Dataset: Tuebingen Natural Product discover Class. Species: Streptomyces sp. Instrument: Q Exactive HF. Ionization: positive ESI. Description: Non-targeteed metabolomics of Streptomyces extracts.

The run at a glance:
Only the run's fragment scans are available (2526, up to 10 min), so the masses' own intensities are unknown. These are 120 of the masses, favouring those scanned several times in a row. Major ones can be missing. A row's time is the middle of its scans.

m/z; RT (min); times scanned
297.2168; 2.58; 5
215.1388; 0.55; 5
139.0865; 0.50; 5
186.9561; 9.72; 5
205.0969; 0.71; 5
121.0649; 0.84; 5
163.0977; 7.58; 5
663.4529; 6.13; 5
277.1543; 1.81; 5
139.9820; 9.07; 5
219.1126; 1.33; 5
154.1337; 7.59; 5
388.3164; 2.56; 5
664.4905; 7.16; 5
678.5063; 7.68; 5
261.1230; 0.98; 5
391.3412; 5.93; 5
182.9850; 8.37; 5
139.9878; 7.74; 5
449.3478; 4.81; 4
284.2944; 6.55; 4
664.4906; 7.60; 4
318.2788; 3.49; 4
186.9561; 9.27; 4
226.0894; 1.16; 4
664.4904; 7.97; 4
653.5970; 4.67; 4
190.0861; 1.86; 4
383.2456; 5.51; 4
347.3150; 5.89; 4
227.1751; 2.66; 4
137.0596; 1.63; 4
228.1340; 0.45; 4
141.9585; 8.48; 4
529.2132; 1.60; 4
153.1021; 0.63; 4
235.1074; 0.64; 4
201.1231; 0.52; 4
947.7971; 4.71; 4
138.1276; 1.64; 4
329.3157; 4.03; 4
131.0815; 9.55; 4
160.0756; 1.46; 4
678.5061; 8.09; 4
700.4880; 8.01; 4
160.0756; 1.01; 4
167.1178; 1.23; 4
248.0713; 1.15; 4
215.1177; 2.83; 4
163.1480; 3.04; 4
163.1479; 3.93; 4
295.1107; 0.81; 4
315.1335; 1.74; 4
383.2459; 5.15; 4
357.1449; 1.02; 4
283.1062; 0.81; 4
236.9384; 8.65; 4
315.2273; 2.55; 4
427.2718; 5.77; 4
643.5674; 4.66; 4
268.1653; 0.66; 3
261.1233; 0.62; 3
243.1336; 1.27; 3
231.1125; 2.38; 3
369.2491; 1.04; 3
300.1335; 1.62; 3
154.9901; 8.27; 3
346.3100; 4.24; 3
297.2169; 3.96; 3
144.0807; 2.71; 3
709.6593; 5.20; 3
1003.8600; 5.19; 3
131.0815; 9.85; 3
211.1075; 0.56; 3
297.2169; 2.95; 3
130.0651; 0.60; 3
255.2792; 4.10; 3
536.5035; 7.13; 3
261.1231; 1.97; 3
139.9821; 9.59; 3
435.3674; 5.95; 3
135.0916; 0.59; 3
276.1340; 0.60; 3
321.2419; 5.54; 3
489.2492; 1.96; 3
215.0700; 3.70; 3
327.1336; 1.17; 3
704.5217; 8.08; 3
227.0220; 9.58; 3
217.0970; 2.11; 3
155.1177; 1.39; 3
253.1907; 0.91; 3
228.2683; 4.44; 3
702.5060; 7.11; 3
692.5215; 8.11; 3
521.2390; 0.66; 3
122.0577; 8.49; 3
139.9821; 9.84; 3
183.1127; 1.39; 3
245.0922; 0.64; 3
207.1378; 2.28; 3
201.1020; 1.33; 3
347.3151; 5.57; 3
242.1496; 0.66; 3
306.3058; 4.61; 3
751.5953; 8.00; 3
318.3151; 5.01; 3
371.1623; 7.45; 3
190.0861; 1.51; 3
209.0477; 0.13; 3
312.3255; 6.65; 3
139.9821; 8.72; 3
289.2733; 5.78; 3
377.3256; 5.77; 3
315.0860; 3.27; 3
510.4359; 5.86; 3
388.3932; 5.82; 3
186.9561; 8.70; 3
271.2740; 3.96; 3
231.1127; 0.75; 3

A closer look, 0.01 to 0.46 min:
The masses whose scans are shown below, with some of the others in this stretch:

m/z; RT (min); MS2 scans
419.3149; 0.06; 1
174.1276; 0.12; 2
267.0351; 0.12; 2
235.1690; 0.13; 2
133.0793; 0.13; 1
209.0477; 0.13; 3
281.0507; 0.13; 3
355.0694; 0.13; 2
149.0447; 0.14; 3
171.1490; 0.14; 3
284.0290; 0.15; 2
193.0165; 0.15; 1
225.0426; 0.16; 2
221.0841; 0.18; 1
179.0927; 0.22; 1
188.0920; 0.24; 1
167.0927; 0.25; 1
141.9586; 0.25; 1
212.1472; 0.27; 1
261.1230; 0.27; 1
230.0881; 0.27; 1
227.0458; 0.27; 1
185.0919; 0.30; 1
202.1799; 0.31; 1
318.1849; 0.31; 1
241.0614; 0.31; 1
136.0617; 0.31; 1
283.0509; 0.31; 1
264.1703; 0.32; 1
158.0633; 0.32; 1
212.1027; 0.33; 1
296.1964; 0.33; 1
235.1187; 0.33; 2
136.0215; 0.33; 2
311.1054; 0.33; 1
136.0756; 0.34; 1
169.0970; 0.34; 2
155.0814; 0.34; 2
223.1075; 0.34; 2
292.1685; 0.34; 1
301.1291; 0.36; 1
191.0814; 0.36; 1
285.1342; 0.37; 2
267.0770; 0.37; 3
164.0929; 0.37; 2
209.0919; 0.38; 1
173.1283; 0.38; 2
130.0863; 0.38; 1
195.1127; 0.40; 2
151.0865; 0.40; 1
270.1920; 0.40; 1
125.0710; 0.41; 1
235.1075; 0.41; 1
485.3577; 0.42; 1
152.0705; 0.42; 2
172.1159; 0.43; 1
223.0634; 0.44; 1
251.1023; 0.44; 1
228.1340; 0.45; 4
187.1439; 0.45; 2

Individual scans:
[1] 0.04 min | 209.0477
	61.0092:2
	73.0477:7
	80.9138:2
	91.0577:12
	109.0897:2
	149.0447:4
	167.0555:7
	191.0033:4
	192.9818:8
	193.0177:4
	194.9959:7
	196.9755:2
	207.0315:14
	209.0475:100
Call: Reads as siloxane background ion. Estimated probability 0.95.

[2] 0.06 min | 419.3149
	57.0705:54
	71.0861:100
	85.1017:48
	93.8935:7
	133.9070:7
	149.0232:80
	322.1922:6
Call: Ion C26H43O4+, likely [M+H]+ of C26H42O4; structure open. Estimated probability 0.97. Class: Benzene and substituted derivatives.
Peaks:
  149.0232: C8H5O3+
  85.1017: C6H13+
  71.0861: C5H11+
  57.0705: C4H9+

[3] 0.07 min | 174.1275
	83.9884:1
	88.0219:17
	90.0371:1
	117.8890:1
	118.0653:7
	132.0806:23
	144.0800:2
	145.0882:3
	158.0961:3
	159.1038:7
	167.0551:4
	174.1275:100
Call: [M+H]+ of C12H15N, probably 2,2,4-Trimethyl-1,2-dihydroquinoline, CC1=CC(C)(C)Nc2ccccc21. Estimated probability 0.83.
Possible structures for C12H15N [M+H]+ (probability):
  2,2,4-Trimethyl-1,2-dihydroquinoline, CC1=CC(C)(C)Nc2ccccc21 0.83
  something else 0.17
Peaks:
  174.1275: C12H16N+ precursor
  159.1038: C11H13N+•
  158.0961: C11H12N+ (CH4 lost)
  145.0882: C10H11N+•
  144.0800: C10H10N+ (C2H6 lost)
  132.0806: C9H10N+ (C3H6 lost)
  118.0653: C8H8N+ (C4H8 lost)

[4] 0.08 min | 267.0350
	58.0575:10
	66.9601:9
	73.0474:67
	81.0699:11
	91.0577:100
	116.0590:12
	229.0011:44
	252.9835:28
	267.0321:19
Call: Reads as metal adduct ion. This scan alone may not settle the call. Estimated probability 0.95.

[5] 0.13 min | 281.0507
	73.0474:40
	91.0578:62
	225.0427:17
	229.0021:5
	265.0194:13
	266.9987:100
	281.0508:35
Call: Reads as siloxane background ion. Estimated probability 0.95.

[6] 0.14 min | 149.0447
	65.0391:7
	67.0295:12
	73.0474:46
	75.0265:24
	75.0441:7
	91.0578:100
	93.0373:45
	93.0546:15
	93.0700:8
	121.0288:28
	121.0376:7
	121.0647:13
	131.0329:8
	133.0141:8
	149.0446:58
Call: By mass alone: 93.0546 C3H9O3+, 75.0441 C3H7O2+, 67.0295 C3H3N2+.

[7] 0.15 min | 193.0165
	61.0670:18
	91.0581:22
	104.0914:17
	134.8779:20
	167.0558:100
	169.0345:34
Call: Reads as siloxane background ion. Estimated probability 0.95.

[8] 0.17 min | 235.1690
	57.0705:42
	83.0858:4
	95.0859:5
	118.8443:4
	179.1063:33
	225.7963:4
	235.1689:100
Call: [M+H]+ of C15H22O2; a weak lead is 3,5-Ditert-butyl-4-hydroxybenzaldehyde, CC(C)(C)c1cc(C=O)cc(C(C)(C)C)c1O or something close to it. Estimated probability 0.57.
Possible structures for C15H22O2 [M+H]+ (probability):
  3,5-Ditert-butyl-4-hydroxybenzaldehyde, CC(C)(C)c1cc(C=O)cc(C(C)(C)C)c1O 0.43
  3,5-Di-tert-butylsalicylaldehyde, CC(C)(C)c1cc(C=O)c(O)c(C(C)(C)C)c1 0.06
  something else 0.51
Peaks:
  235.1689: C15H23O2+ precursor
  179.1063: C11H15O2+ (C4H8 lost)
  95.0859: C7H11+
  83.0858: C6H11+
  57.0705: C4H9+

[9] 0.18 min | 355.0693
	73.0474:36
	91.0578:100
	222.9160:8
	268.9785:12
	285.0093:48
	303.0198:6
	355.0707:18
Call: Reads as siloxane background ion. Estimated probability 0.95.

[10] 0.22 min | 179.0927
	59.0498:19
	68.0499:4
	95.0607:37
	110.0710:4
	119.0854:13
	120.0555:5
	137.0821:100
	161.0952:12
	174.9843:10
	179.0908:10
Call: Ion C8H11N4O+, likely [M+H]+ of C8H10N4O; structure open. Estimated probability 0.89.
Peaks:
  179.0908: C8H11N4O+ precursor
  137.0821: C6H9N4+ (C2H2O lost)
  120.0555: C6H6N3+ (C2H5NO lost)
  110.0710: C5H8N3+ (C3H3NO lost)
  95.0607: C5H7N2+ (C3H4N2O lost)
  68.0499: C4H6N+
  59.0498: C3H7O+

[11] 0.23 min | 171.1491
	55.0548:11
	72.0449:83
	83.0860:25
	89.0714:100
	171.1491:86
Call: Ion C9H19N2O+, likely [M+H]+ of C9H18N2O; structure open. Estimated probability 0.90.
Possible structures for C9H18N2O [M+H]+ (probability):
  3-Cyclohexyl-1,1-dimethylurea, CN(C)C(=O)NC1CCCCC1 0.28
  something else 0.72
Peaks:
  171.1491: C9H19N2O+ precursor
  89.0714: C3H9N2O+ (C6H10 lost)
  83.0860: C6H11+ (C3H8N2O lost)
  72.0449: C3H6NO+ (C6H13N lost)
  55.0548: C4H7+

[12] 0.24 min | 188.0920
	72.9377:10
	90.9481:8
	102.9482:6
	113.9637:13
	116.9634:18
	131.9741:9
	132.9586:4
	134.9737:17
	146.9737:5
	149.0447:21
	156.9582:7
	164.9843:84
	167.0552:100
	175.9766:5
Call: Reads as siloxane background ion. This scan alone may not settle the call. Estimated probability 0.93.

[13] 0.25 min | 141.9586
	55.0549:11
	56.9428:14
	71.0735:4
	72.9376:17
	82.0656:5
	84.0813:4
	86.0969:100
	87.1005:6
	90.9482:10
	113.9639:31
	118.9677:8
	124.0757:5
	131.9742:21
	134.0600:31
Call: Reads as inorganic or metal-containing ion. Estimated probability 0.80.

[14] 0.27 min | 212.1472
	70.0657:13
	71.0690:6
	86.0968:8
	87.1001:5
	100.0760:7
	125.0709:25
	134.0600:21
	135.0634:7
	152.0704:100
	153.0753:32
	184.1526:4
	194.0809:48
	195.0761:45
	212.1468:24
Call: [M+H]+ of C11H18N2O2; a weak lead is Cyclo(proline-leucine), CC(C)CC1NC(=O)C2CCCN2C1=O or something close to it. Estimated probability 0.52. Class: Carboxylic acids and derivatives. What was isolated is the M+1 isotope of that ion.

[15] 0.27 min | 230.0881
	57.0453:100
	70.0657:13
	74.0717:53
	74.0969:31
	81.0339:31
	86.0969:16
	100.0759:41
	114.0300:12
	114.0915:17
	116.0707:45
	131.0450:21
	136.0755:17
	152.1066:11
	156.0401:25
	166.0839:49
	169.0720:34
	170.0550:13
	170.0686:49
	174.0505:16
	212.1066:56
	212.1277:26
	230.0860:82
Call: By mass alone: 169.0720 C6H9N4O2+, 136.0755 C8H10NO+, 74.0717 C2H8N3+.

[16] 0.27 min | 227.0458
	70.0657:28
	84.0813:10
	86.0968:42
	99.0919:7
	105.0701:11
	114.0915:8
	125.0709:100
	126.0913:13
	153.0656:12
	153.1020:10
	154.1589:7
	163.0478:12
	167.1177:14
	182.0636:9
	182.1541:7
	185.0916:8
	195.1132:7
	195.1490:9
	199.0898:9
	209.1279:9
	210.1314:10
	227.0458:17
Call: By mass alone: 153.0656 C7H9N2O2+, 105.0701 C8H9+.

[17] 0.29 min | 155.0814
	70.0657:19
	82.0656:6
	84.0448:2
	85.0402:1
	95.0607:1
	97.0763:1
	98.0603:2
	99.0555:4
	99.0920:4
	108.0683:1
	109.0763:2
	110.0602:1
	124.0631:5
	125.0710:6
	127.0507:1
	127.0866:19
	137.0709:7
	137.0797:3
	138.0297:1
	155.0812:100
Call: Likely Cyclo-prolylglycine, O=C1NCC(=O)N2CCCC12 or a close isomer (C7H10N2O2, [M+H]+). Estimated probability 0.76.
Possible structures for C7H10N2O2 [M+H]+ (probability):
  Cyclo-prolylglycine, O=C1NCC(=O)N2CCCC12 0.48
  3-propylidenepiperazine-2,5-dione, CCC=C1NC(=O)CNC1=O 0.04
  something else 0.48
Peaks:
  155.0812: C7H11N2O2+ precursor
  137.0709: C7H9N2O+ (H2O lost)
  127.0866: C6H11N2O+ (CO lost)
  127.0507: C5H7N2O2+ (C2H4 lost)
  125.0710: C6H9N2O+ (CH2O lost)
  124.0631: C6H8N2O+•
  110.0602: C6H8NO+ (CH3NO lost)
  109.0763: C6H9N2+ (CH2O2 lost)
  99.0920: C5H11N2+ (C2O2 lost)
  99.0555: C4H7N2O+ (C3H4O lost)
  98.0603: C5H8NO+ (C2H3NO lost)
  97.0763: C5H9N2+ (C2H2O2 lost)
  95.0607: C5H7N2+ (C2H4O2 lost)
  85.0402: C3H5N2O+ (C4H6O lost)
  84.0448: C4H6NO+ (C3H5NO lost)
  82.0656: C5H8N+ (C2H3NO2 lost)
  70.0657: C4H8N+ (C3H3NO2 lost)

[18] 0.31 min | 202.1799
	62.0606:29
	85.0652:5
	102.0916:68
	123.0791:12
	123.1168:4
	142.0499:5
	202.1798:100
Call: [M+H]+ of C11H23NO2, probably 4-Hydroxy-1-(2-hydroxyethyl)-2,2,6,6-tetramethylpiperidine, CC1(C)CC(O)CC(C)(C)N1CCO. Estimated probability 0.76. Class: Piperidines.
Possible structures for C11H23NO2 [M+H]+ (probability):
  4-Hydroxy-1-(2-hydroxyethyl)-2,2,6,6-tetramethylpiperidine, CC1(C)CC(O)CC(C)(C)N1CCO 0.76
  1-(2-hydroxyethyl)-2,2,5,6-tetramethylpiperidin-4-ol, CC1C(O)CC(C)(C)N(CCO)C1C 0.04
  1-(2-hydroxyethyl)-2,2,5,5-tetramethylpiperidin-4-ol, CC1(C)CN(CCO)C(C)(C)CC1O 0.04
  something else 0.16
Peaks:
  202.1798: C11H24NO2+ precursor
  123.1168: C9H15+
  102.0916: C5H12NO+
  85.0652: C5H9O+
  62.0606: C2H8NO+

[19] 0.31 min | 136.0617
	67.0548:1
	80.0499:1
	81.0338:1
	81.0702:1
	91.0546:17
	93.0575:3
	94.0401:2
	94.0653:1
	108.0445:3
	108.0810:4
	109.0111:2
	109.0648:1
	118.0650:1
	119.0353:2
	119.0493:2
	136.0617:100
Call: The ion is C5H6N5+.

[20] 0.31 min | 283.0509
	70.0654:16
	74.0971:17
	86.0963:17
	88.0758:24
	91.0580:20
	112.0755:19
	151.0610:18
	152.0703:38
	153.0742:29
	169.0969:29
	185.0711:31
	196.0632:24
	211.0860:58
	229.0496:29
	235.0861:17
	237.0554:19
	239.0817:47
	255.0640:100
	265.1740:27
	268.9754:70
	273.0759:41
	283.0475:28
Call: By mass alone: 152.0703 C8H10NO2+, 112.0755 C6H10NO+, 70.0654 C4H8N+.

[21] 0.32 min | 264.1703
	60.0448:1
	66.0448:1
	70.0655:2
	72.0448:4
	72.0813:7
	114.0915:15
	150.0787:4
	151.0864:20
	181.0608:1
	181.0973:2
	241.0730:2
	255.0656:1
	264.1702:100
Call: Ion C14H22N3O2+, likely [M+H]+ of C14H21N3O2; structure open. Estimated probability 0.71.
Peaks:
  264.1702: C14H22N3O2+ precursor
  181.0973: C9H13N2O2+ (C5H9N lost)
  151.0864: C8H11N2O+
  150.0787: C8H10N2O+•
  114.0915: C6H12NO+
  72.0813: C4H10N+
  72.0448: C3H6NO+
  70.0655: C4H8N+
  60.0448: C2H6NO+

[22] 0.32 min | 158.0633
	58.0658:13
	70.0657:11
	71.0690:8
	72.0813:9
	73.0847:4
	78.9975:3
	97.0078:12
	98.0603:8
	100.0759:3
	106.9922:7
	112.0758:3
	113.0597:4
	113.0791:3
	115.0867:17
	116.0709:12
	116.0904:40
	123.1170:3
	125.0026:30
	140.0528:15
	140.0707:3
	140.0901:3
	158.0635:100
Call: Losses from the precursor: H2O to 140.0528. By mass alone: 112.0758 C6H10NO+, 100.0759 C5H10NO+, 98.0603 C5H8NO+.

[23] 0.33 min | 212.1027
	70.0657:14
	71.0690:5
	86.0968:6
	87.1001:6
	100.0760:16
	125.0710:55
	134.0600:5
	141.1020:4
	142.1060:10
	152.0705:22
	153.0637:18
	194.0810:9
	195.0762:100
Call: Ion C9H14N3O3+, likely [M+H]+ of C9H13N3O3; structure open. Estimated probability 0.88.
Possible structures for C9H13N3O3 [M+H]+ (probability):
  NC(=O)CC1NC(=O)C2CCCN2C1=O (in silico) 0.11
  something else 0.89
Peaks:
  195.0762: C9H11N2O3+ (NH3 lost)
  152.0705: C8H10NO2+ (CH4N2O lost)
  141.1020: C7H13N2O+ (C2HNO2 lost)
  134.0600: C8H8NO+ (CH6N2O2 lost)
  125.0710: C6H9N2O+ (C3H5NO2 lost)
  100.0760: C5H10NO+
  86.0968: C5H12N+
  70.0657: C4H8N+

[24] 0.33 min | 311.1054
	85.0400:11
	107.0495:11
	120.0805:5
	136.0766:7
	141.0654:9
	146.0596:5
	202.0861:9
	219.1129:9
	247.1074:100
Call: Formula candidates: C14H19N2O4S+, score 0.53. The first would be C14H18N2O4S as [M+H]+. If C14H19N2O4S+: assigned product ions: 247.1074 C13H15N2O3+, 219.1129 C12H15N2O2+, 202.0861 C12H12NO2+, 146.0596 C9H8NO+, 141.0654 C6H9N2O2+, 136.0766 C8H10NO+, 120.0805 C8H10N+, 107.0495 C7H7O+, 85.0400 C3H5N2O+.

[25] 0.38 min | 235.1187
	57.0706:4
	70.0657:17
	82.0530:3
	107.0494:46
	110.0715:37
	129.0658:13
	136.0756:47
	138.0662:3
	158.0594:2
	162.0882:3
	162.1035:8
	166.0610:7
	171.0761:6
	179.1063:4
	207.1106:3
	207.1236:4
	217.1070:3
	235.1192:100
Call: The ion is C11H15N4O2+. Estimated probability 1.00. Class: Carboxylic acids and derivatives.
Peaks:
  235.1192: C11H15N4O2+ precursor
  207.1236: C10H15N4O+ (CO lost)
  166.0610: C7H8N3O2+ (C4H7N lost)
  162.1035: C9H12N3+ (C2H3NO2 lost)
  158.0594: C10H8NO+ (CH7N3O lost)
  138.0662: C6H8N3O+ (C5H7NO lost)
  136.0756: C8H10NO+ (C3H5N3O lost)
  129.0658: C5H9N2O2+
  110.0715: C5H8N3+
  107.0494: C7H7O+
  70.0657: C4H8N+
  57.0706: C4H9+

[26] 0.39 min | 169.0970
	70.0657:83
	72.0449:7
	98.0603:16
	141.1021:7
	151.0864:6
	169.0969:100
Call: The ion is C8H13N2O2+. Estimated probability 1.00. Class: Carboxylic acids and derivatives. Possibly formed in the source.
Peaks:
  169.0969: C8H13N2O2+ precursor
  151.0864: C8H11N2O+ (H2O lost)
  141.1021: C7H13N2O+ (CO lost)
  98.0603: C5H8NO+ (C3H5NO lost)
  72.0449: C3H6NO+ (C5H7NO lost)
  70.0657: C4H8N+ (C4H5NO2 lost)

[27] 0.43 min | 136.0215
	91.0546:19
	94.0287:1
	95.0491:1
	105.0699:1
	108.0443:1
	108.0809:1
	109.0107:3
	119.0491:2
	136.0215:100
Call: Ion formula probably C7H6NS+.

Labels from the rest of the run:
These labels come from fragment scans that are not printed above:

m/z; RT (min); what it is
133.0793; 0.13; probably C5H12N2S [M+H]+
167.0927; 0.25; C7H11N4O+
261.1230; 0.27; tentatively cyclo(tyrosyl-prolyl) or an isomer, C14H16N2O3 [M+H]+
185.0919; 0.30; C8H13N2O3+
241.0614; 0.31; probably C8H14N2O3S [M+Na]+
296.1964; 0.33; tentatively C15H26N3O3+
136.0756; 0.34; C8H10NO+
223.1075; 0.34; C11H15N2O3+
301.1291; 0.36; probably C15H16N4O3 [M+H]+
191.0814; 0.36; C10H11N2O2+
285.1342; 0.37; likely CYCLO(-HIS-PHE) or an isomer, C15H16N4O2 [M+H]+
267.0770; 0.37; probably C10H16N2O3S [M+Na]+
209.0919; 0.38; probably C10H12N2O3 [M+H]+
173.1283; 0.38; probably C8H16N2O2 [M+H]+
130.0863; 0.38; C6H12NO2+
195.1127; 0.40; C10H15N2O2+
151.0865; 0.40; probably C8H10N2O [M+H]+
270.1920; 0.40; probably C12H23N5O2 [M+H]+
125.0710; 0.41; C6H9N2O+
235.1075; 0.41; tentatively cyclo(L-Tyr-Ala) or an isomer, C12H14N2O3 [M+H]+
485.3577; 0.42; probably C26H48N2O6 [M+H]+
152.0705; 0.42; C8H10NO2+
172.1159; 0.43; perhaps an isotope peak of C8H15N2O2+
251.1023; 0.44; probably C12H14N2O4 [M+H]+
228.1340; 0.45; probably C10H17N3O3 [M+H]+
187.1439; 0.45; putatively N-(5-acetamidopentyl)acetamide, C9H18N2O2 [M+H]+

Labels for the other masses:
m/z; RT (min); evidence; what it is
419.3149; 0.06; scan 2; probably C26H42O4 [M+H]+
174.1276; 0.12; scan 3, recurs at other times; likely 2,2,4-Trimethyl-1,2-dihydroquinoline, C12H15N [M+H]+, usually a lab contaminant (perhaps background, or a peak's tail)
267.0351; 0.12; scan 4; probably a metal adduct ion
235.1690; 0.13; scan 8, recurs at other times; tentatively 3,5-Ditert-butyl-4-hydroxybenzaldehyde or an isomer, C15H22O2 [M+H]+, usually a lab contaminant (perhaps background, or a peak's tail)
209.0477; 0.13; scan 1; probably a siloxane background ion
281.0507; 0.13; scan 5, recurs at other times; probably a siloxane background ion (perhaps background, or a peak's tail)
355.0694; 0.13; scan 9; probably a siloxane background ion
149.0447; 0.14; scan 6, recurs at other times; unassigned (perhaps background, or a peak's tail)
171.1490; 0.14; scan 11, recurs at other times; probably C9H18N2O [M+H]+ (perhaps background, or a peak's tail)
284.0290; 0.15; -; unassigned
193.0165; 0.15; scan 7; probably a siloxane background ion
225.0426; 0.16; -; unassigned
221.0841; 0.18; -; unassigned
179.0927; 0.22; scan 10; probably C8H10N4O [M+H]+
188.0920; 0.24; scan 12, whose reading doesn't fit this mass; unassigned
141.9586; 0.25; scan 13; probably an inorganic or metal-containing ion
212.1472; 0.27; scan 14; perhaps an isotope peak of C11H19N2O2+
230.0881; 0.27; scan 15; unassigned
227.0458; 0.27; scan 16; unassigned
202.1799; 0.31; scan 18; likely 4-Hydroxy-1-(2-hydroxyethyl)-2,2,6,6-tetramethylpiperidine, C11H23NO2 [M+H]+, usually a lab contaminant
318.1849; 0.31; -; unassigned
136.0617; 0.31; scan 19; probably C5H6N5+
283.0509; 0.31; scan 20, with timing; probably [M+K]+ of the molecule that gives 267.0770 (C10H16N2O3S)
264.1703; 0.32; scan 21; probably C14H21N3O2 [M+H]+
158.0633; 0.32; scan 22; unassigned
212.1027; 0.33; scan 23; probably C9H13N3O3 [M+H]+
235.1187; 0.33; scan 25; C11H15N4O2+
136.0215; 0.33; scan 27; tentatively C7H6NS+
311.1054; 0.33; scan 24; unassigned
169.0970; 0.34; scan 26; C8H13N2O2+
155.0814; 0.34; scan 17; likely Cyclo-prolylglycine or an isomer, C7H10N2O2 [M+H]+
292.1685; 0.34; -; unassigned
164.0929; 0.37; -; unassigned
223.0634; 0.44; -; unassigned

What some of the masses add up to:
- At 0.37 min, 2 masses probably come from one molecule, C10H16N2O3S: 267.0770 [M+Na]+ and 283.0509 [M+K]+.